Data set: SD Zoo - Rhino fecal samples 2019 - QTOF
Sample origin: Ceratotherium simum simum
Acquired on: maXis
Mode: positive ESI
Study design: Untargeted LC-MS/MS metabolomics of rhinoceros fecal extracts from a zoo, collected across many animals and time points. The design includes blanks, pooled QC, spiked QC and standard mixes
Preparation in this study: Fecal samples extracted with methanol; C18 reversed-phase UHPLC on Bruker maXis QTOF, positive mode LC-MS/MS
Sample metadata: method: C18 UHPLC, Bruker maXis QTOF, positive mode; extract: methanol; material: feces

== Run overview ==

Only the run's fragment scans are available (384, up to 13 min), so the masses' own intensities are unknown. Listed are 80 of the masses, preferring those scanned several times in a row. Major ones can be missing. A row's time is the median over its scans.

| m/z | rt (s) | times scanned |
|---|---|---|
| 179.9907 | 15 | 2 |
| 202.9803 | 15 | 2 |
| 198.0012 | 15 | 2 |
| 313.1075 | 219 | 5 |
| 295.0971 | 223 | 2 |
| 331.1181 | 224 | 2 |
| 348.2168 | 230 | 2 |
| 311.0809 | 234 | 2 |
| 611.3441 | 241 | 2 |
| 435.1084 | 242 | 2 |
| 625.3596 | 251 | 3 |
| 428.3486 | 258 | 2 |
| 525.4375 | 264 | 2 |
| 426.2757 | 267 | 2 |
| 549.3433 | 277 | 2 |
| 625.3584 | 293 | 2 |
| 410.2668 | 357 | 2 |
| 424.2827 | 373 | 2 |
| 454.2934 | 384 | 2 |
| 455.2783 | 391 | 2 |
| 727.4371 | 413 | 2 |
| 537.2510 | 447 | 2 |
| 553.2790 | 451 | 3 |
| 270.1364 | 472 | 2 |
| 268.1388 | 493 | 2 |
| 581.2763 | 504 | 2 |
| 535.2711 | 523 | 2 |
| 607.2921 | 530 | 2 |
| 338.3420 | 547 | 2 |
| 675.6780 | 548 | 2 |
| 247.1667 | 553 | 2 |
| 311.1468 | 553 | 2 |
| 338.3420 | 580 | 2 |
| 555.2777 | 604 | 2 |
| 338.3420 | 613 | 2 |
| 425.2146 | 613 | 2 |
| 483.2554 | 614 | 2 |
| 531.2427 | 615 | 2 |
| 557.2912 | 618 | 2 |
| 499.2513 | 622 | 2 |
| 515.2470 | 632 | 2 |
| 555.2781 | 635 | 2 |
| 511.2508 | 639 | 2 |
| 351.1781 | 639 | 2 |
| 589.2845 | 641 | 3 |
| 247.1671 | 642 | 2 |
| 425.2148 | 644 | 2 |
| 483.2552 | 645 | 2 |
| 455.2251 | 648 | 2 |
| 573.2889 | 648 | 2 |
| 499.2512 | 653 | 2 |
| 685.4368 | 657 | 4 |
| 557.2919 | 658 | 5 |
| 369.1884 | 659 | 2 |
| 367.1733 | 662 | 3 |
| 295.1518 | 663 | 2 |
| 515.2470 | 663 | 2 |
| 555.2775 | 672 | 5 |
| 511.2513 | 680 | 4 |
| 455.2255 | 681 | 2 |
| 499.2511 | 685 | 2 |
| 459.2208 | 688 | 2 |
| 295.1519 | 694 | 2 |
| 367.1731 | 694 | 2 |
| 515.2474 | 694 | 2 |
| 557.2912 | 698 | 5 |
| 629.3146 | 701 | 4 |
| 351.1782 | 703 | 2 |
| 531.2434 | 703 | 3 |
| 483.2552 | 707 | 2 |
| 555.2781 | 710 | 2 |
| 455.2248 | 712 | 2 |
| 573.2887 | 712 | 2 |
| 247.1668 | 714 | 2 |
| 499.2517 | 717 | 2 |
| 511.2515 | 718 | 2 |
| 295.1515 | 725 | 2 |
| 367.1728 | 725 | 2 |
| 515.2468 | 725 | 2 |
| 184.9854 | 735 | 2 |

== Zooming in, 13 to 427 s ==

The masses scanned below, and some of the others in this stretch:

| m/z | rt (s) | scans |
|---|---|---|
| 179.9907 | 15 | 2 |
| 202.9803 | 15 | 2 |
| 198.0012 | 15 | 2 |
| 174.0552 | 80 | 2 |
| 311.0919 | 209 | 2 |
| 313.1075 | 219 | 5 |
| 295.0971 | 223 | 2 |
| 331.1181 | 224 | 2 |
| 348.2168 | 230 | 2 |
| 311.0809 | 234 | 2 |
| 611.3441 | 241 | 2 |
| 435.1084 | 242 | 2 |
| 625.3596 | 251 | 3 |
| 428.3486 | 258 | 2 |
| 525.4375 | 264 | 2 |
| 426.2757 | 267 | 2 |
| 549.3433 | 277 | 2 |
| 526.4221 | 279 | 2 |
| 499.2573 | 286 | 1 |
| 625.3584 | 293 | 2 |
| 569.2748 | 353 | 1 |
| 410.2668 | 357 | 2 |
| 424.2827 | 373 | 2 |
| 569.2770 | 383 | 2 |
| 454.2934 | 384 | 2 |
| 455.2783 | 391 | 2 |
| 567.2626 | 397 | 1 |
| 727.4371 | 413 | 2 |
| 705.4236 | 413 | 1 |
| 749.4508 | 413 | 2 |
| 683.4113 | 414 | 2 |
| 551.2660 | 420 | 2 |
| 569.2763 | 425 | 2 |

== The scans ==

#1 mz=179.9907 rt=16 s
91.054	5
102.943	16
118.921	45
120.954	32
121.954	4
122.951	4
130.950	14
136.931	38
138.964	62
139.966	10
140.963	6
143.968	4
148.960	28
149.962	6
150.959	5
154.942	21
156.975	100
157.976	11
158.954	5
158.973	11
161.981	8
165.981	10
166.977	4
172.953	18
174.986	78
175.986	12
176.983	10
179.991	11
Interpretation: Likely inorganic or metal-containing ion. (p = 0.80)

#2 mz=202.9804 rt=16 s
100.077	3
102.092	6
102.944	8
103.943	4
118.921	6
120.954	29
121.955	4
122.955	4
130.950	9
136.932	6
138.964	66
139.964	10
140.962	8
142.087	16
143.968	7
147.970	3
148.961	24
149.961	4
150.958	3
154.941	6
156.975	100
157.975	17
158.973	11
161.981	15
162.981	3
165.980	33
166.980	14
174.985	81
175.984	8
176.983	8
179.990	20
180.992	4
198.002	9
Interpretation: Likely inorganic or metal-containing ion. (p = 0.80)

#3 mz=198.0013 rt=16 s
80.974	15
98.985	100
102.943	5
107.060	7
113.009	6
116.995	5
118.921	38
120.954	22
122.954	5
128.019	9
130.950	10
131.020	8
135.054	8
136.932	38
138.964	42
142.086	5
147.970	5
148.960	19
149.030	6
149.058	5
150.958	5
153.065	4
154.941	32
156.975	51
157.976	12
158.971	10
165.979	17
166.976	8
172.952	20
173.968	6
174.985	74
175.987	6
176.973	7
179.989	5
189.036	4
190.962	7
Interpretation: Likely inorganic or metal-containing ion. (p = 0.80)

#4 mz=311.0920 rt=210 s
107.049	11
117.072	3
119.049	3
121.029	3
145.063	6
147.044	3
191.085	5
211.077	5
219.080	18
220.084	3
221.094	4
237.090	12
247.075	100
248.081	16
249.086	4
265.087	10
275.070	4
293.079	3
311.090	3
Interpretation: Ion C18H15O5+, likely [M+H]+ of C18H14O5; structure open. (p = 0.88).
Peak assignments: m/z 311.090 C18H15O5+ (precursor); m/z 265.087 C17H13O3+ (loss of CH2O2); m/z 247.075 C17H11O2+ (loss of CH2O2 + H2O); m/z 237.090 C16H13O2+ (loss of C2H2O3); m/z 219.080 C16H11O+ (loss of C2H4O4); m/z 211.077 C14H11O2+ (loss of C4H4O3); m/z 191.085 C15H11+ (loss of C3H4O5); m/z 107.049 C7H7O+

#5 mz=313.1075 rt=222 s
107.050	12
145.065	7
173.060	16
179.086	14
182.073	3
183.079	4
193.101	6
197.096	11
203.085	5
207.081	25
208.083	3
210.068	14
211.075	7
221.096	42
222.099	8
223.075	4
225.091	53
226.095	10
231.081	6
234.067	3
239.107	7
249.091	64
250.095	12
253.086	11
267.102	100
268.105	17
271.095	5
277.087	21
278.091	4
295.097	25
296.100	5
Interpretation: Ion C18H17O5+, likely [M+H]+ of C18H16O5; structure open. (p = 0.90).
Peak assignments: m/z 295.097 C18H15O4+ (loss of H2O); m/z 277.087 C18H13O3+ (loss of 2 H2O); m/z 271.095 C16H15O4+ (loss of C2H2O); m/z 267.102 C17H15O3+ (loss of CH2O2); m/z 253.086 C16H13O3+ (loss of C2H4O2); m/z 249.091 C17H13O2+ (loss of CH2O2 + H2O); m/z 239.107 C16H15O2+ (loss of C2H2O3); m/z 231.081 C17H11O+; m/z 225.091 C15H13O2+ (loss of C3H4O3); m/z 221.096 C16H13O+ (loss of C2H4O4); m/z 211.075 C14H11O2+ (loss of C4H6O3); m/z 207.081 C15H11O+ (loss of C3H6O4); m/z 203.085 C16H11+ (loss of C2H6O5); m/z 197.096 C14H13O+ (loss of C4H4O4); m/z 193.101 C15H13+ (loss of C3H4O5); m/z 179.086 C14H11+ (loss of C4H6O5); m/z 173.060 C11H9O2+ (loss of C7H8O3); m/z 145.065 C10H9O+ (loss of C8H8O4); m/z 107.050 C7H7O+

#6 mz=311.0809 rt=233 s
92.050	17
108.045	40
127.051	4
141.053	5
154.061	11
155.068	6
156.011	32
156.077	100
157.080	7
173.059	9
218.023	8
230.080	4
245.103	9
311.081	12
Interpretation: [M+H]+ of C12H14N4O4S, probably Sulfadimethoxine, COc1cc(NS(=O)(=O)c2ccc(N)cc2)nc(OC)n1. (p = 0.79). Class: Benzene and substituted derivatives.
Chance of each structure for C12H14N4O4S [M+H]+: Sulfadimethoxine, COc1cc(NS(=O)(=O)c2ccc(N)cc2)nc(OC)n1 79%; sulphamoprine, COc1cc(OC)nc(NS(=O)(=O)c2ccc(N)cc2)n1 9%; Sulfadoxine, COc1ncnc(NS(=O)(=O)c2ccc(N)cc2)c1OC 5%; none of these 7%
Peak assignments: m/z 311.081 C12H15N4O4S+ (precursor); m/z 245.103 C12H13N4O2+ (loss of H2O2S); m/z 218.023 C6H8N3O4S+ (*S(=O)(=O)Nc1cc(OC)nc(OC)n1); m/z 156.077 C6H10N3O2+ (*Nc1cc(OC)nc(OC)n1); m/z 156.011 C6H6NO2S+ (*S(=O)(=O)c1ccc(N)cc1); m/z 154.061 C6H8N3O2+ (*Nc1cc(OC)nc(OC)n1); m/z 108.045 C6H6NO+; m/z 92.050 C6H6N+ (*c1ccc(N)cc1)

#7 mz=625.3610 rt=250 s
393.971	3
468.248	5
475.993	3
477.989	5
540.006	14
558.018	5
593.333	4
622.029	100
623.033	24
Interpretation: Ion formula C34H49N4O7+; adduct and structure open. A better scan would help confirm this. Some main peaks are unassigned, so the spectrum may be mixed.

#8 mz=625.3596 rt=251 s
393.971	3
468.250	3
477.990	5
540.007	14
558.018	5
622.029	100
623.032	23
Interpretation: Ion formula C34H49N4O7+; adduct and structure open. A better scan would help confirm this. Some main peaks are unassigned, so the spectrum may be mixed.

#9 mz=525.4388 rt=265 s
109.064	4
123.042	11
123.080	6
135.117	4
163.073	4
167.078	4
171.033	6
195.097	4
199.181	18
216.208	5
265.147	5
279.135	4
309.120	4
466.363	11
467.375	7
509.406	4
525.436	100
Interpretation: Neutral losses: C3H9N to 466.363. Small ions: 135.117 C10H15+.

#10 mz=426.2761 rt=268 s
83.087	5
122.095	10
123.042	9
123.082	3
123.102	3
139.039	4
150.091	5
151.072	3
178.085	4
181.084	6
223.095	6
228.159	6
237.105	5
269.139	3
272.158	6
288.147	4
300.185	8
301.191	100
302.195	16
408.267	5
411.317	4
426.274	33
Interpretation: Best ion formula, uncertain: C25H36N3O3+. (p = 0.69).
Peak assignments: m/z 426.274 C25H36N3O3+ (precursor); m/z 408.267 C25H34N3O2+ (loss of H2O); m/z 301.191 C18H25N2O2+ (loss of C7H11NO); m/z 228.159 C12H22NO3+ (loss of C13H14N2); m/z 150.091 C9H12NO+; m/z 122.095 C8H12N+

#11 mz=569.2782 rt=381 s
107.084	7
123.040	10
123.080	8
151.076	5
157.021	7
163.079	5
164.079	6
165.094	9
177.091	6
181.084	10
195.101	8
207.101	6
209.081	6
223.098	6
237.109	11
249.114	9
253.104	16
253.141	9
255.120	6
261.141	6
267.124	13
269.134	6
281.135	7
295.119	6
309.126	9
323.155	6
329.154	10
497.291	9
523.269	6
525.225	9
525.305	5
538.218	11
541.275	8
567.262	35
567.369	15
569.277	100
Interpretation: Best ion formula, uncertain: C33H37N4O5+. A better scan would help confirm this. (p = 0.55).
Chance of each structure for C33H36N4O5 [M+H]+: C=CC1C2=Cc3[nH]c(c(CCC(=O)O)c3C)C=c3[nH]c(c(C)c3CCC(=O)O)=Cc3[nH]c(c(=CO)c3C)=CC(=C1C)N2 13%; C=Cc1c2[nH]c(c1C)C=C1NC(Cc3[nH]c(c(CCC(=O)O)c3C)C=c3[nH]c(c(C)c3CCC(=O)O)=C2)C(C)=C1C=O 5%; CCC1(C)C(=O)c2cc3[nH]c(cc4nc(c5c6[nH]c(cc1n2)c(C)c6C(=O)C5)C(CCC(=O)OC)C4C)c(C)c3CO 3%; none of these 79%
Peak assignments: m/z 569.277 C33H37N4O5+ (precursor); m/z 523.269 C32H35N4O3+ (loss of CH2O2); m/z 497.291 C31H37N4O2+ (loss of C2O3); m/z 329.154 C23H21O2+; m/z 323.155 C23H19N2+; m/z 309.126 C23H17O+; m/z 295.119 C16H15N4O2+; m/z 281.135 C22H17+; m/z 269.134 C21H17+; m/z 261.141 C18H17N2+; m/z 207.101 C12H15O3+; m/z 177.091 C11H13O2+; m/z 151.076 C9H11O2+; m/z 123.080 C8H11O+; m/z 107.084 C8H11+

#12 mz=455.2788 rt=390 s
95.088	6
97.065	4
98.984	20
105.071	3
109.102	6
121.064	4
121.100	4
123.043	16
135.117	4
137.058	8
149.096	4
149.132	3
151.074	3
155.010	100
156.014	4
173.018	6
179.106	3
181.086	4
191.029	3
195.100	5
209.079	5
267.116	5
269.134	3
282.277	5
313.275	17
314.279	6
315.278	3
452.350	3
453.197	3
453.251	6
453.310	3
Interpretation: Best ion formula, uncertain: C21H44O8P+. A better scan would help confirm this. (p = 0.72).
Peak assignments: m/z 313.275 C19H37O3+ (loss of C2H7O5P); m/z 155.010 C3H8O5P+; m/z 149.096 C10H13O+; m/z 109.102 C8H13+; m/z 98.984 H4O4P+; m/z 97.065 C6H9O+

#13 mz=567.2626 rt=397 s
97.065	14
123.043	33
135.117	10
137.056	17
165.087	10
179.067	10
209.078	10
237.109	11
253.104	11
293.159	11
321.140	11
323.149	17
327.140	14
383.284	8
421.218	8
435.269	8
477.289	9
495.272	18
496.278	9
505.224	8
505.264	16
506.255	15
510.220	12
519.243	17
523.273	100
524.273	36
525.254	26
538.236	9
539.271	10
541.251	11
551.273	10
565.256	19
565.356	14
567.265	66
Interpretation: Neutral losses: C2H2O to 525.254, CO2 to 523.273. Small ions: 135.117 C10H15+.

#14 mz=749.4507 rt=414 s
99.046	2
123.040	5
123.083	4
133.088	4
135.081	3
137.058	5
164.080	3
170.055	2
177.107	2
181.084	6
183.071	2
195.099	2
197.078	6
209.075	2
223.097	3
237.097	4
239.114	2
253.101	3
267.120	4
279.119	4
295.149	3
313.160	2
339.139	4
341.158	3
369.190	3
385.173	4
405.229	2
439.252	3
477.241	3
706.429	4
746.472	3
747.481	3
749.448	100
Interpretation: Best ion formula, uncertain: C34H69O17+. A better scan would help confirm this.

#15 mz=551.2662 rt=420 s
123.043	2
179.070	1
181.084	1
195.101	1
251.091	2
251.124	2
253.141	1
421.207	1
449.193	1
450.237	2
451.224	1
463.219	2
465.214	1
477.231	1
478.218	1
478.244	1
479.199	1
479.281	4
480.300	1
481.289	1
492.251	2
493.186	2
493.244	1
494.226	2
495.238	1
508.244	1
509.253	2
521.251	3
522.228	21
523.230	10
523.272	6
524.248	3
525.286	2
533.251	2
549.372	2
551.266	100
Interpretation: Ion C33H35N4O4+, likely [M+H]+ of C33H34N4O4; structure open. A better scan would help confirm this. (p = 0.71).
Chance of each structure for C33H34N4O4 [M+H]+: CCCC1=C(C)c2cc3nc(cc4[nH]c(cc5[nH]c6c(c1n2)C(=O)OC(=O)c6c5C)C(CC)C4C)C(C(C)=O)=C3C 12%; CCC1=C(C)C2=NC1=CC1=NC3=C(C(=O)OC(=O)C3=C1C)C1=NC(=CC3=NC(=C2)C(CC)=C3C)C(C)C1CCCO (in silico) 3%; none of these 85%
Peak assignments: m/z 551.266 C33H35N4O4+ (precursor); m/z 533.251 C33H33N4O3+ (loss of H2O); m/z 523.272 C32H35N4O3+ (loss of CO); m/z 509.253 C31H33N4O3+ (loss of C2H2O); m/z 495.238 C30H31N4O3+ (loss of C3H4O); m/z 493.186 C29H25N4O4+ (loss of C4H10); m/z 479.281 C31H35N4O+ (loss of C2O3); m/z 479.199 C30H27N2O4+ (loss of C3H8N2); m/z 477.231 C30H29N4O2+ (loss of C3H6O2); m/z 465.214 C30H29N2O3+ (loss of C3H6N2O); m/z 451.224 C31H31O3+ (loss of C2H4N4O); m/z 251.091 C14H11N4O+

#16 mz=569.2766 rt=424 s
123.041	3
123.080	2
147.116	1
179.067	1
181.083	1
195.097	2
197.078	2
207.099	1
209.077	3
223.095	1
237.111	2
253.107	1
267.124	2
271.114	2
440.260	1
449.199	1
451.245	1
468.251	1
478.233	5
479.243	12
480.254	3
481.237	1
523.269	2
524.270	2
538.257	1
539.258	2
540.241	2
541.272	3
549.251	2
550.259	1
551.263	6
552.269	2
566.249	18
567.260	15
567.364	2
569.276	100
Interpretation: Best ion formula, uncertain: C33H37N4O5+. A better scan would help confirm this.

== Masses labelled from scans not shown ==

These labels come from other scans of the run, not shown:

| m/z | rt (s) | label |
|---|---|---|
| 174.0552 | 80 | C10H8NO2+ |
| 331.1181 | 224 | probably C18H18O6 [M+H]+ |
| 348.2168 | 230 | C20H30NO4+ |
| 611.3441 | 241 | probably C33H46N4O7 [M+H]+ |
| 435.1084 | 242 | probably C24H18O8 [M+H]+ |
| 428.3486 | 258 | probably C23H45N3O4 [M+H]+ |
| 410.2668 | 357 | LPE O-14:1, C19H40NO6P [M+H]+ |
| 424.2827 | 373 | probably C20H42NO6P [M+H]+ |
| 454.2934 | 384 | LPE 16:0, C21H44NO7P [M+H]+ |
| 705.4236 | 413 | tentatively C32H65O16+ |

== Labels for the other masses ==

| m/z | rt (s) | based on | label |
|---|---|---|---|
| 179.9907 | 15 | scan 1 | probably an inorganic or metal-containing ion |
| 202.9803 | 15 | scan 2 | probably an inorganic or metal-containing ion |
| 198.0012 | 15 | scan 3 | probably an inorganic or metal-containing ion |
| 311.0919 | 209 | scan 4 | probably C18H14O5 [M+H]+ |
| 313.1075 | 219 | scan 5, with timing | probably [M+H-H2O]+ of the molecule that gives 331.1181 (C18H18O6) |
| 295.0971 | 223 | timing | probably [M+H-2H2O]+ of the molecule that gives 331.1181 (C18H18O6) |
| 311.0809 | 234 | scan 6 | likely Sulfadimethoxine, C12H14N4O4S [M+H]+, often an added standard |
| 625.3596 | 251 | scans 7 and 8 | probably C34H49N4O7+ (the spectrum may be mixed) |
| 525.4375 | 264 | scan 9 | unlabelled |
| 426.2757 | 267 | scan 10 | tentatively C25H36N3O3+ |
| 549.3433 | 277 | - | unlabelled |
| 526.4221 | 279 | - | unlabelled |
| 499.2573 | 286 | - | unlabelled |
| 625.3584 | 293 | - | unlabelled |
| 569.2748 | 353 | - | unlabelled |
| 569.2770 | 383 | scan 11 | tentatively C33H37N4O5+ |
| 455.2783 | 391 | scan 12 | tentatively C21H44O8P+ |
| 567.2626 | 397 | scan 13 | unlabelled |
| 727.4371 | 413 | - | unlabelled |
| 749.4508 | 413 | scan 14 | tentatively C34H69O17+ |
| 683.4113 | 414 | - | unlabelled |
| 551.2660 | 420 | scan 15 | probably C33H34N4O4 [M+H]+ |
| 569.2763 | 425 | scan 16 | tentatively C33H37N4O5+ |

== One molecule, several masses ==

- At 224 s, 3 masses probably come from one molecule, C18H18O6: 331.1181 [M+H]+, 313.1075 [M+H-H2O]+ and 295.0971 [M+H-2H2O]+.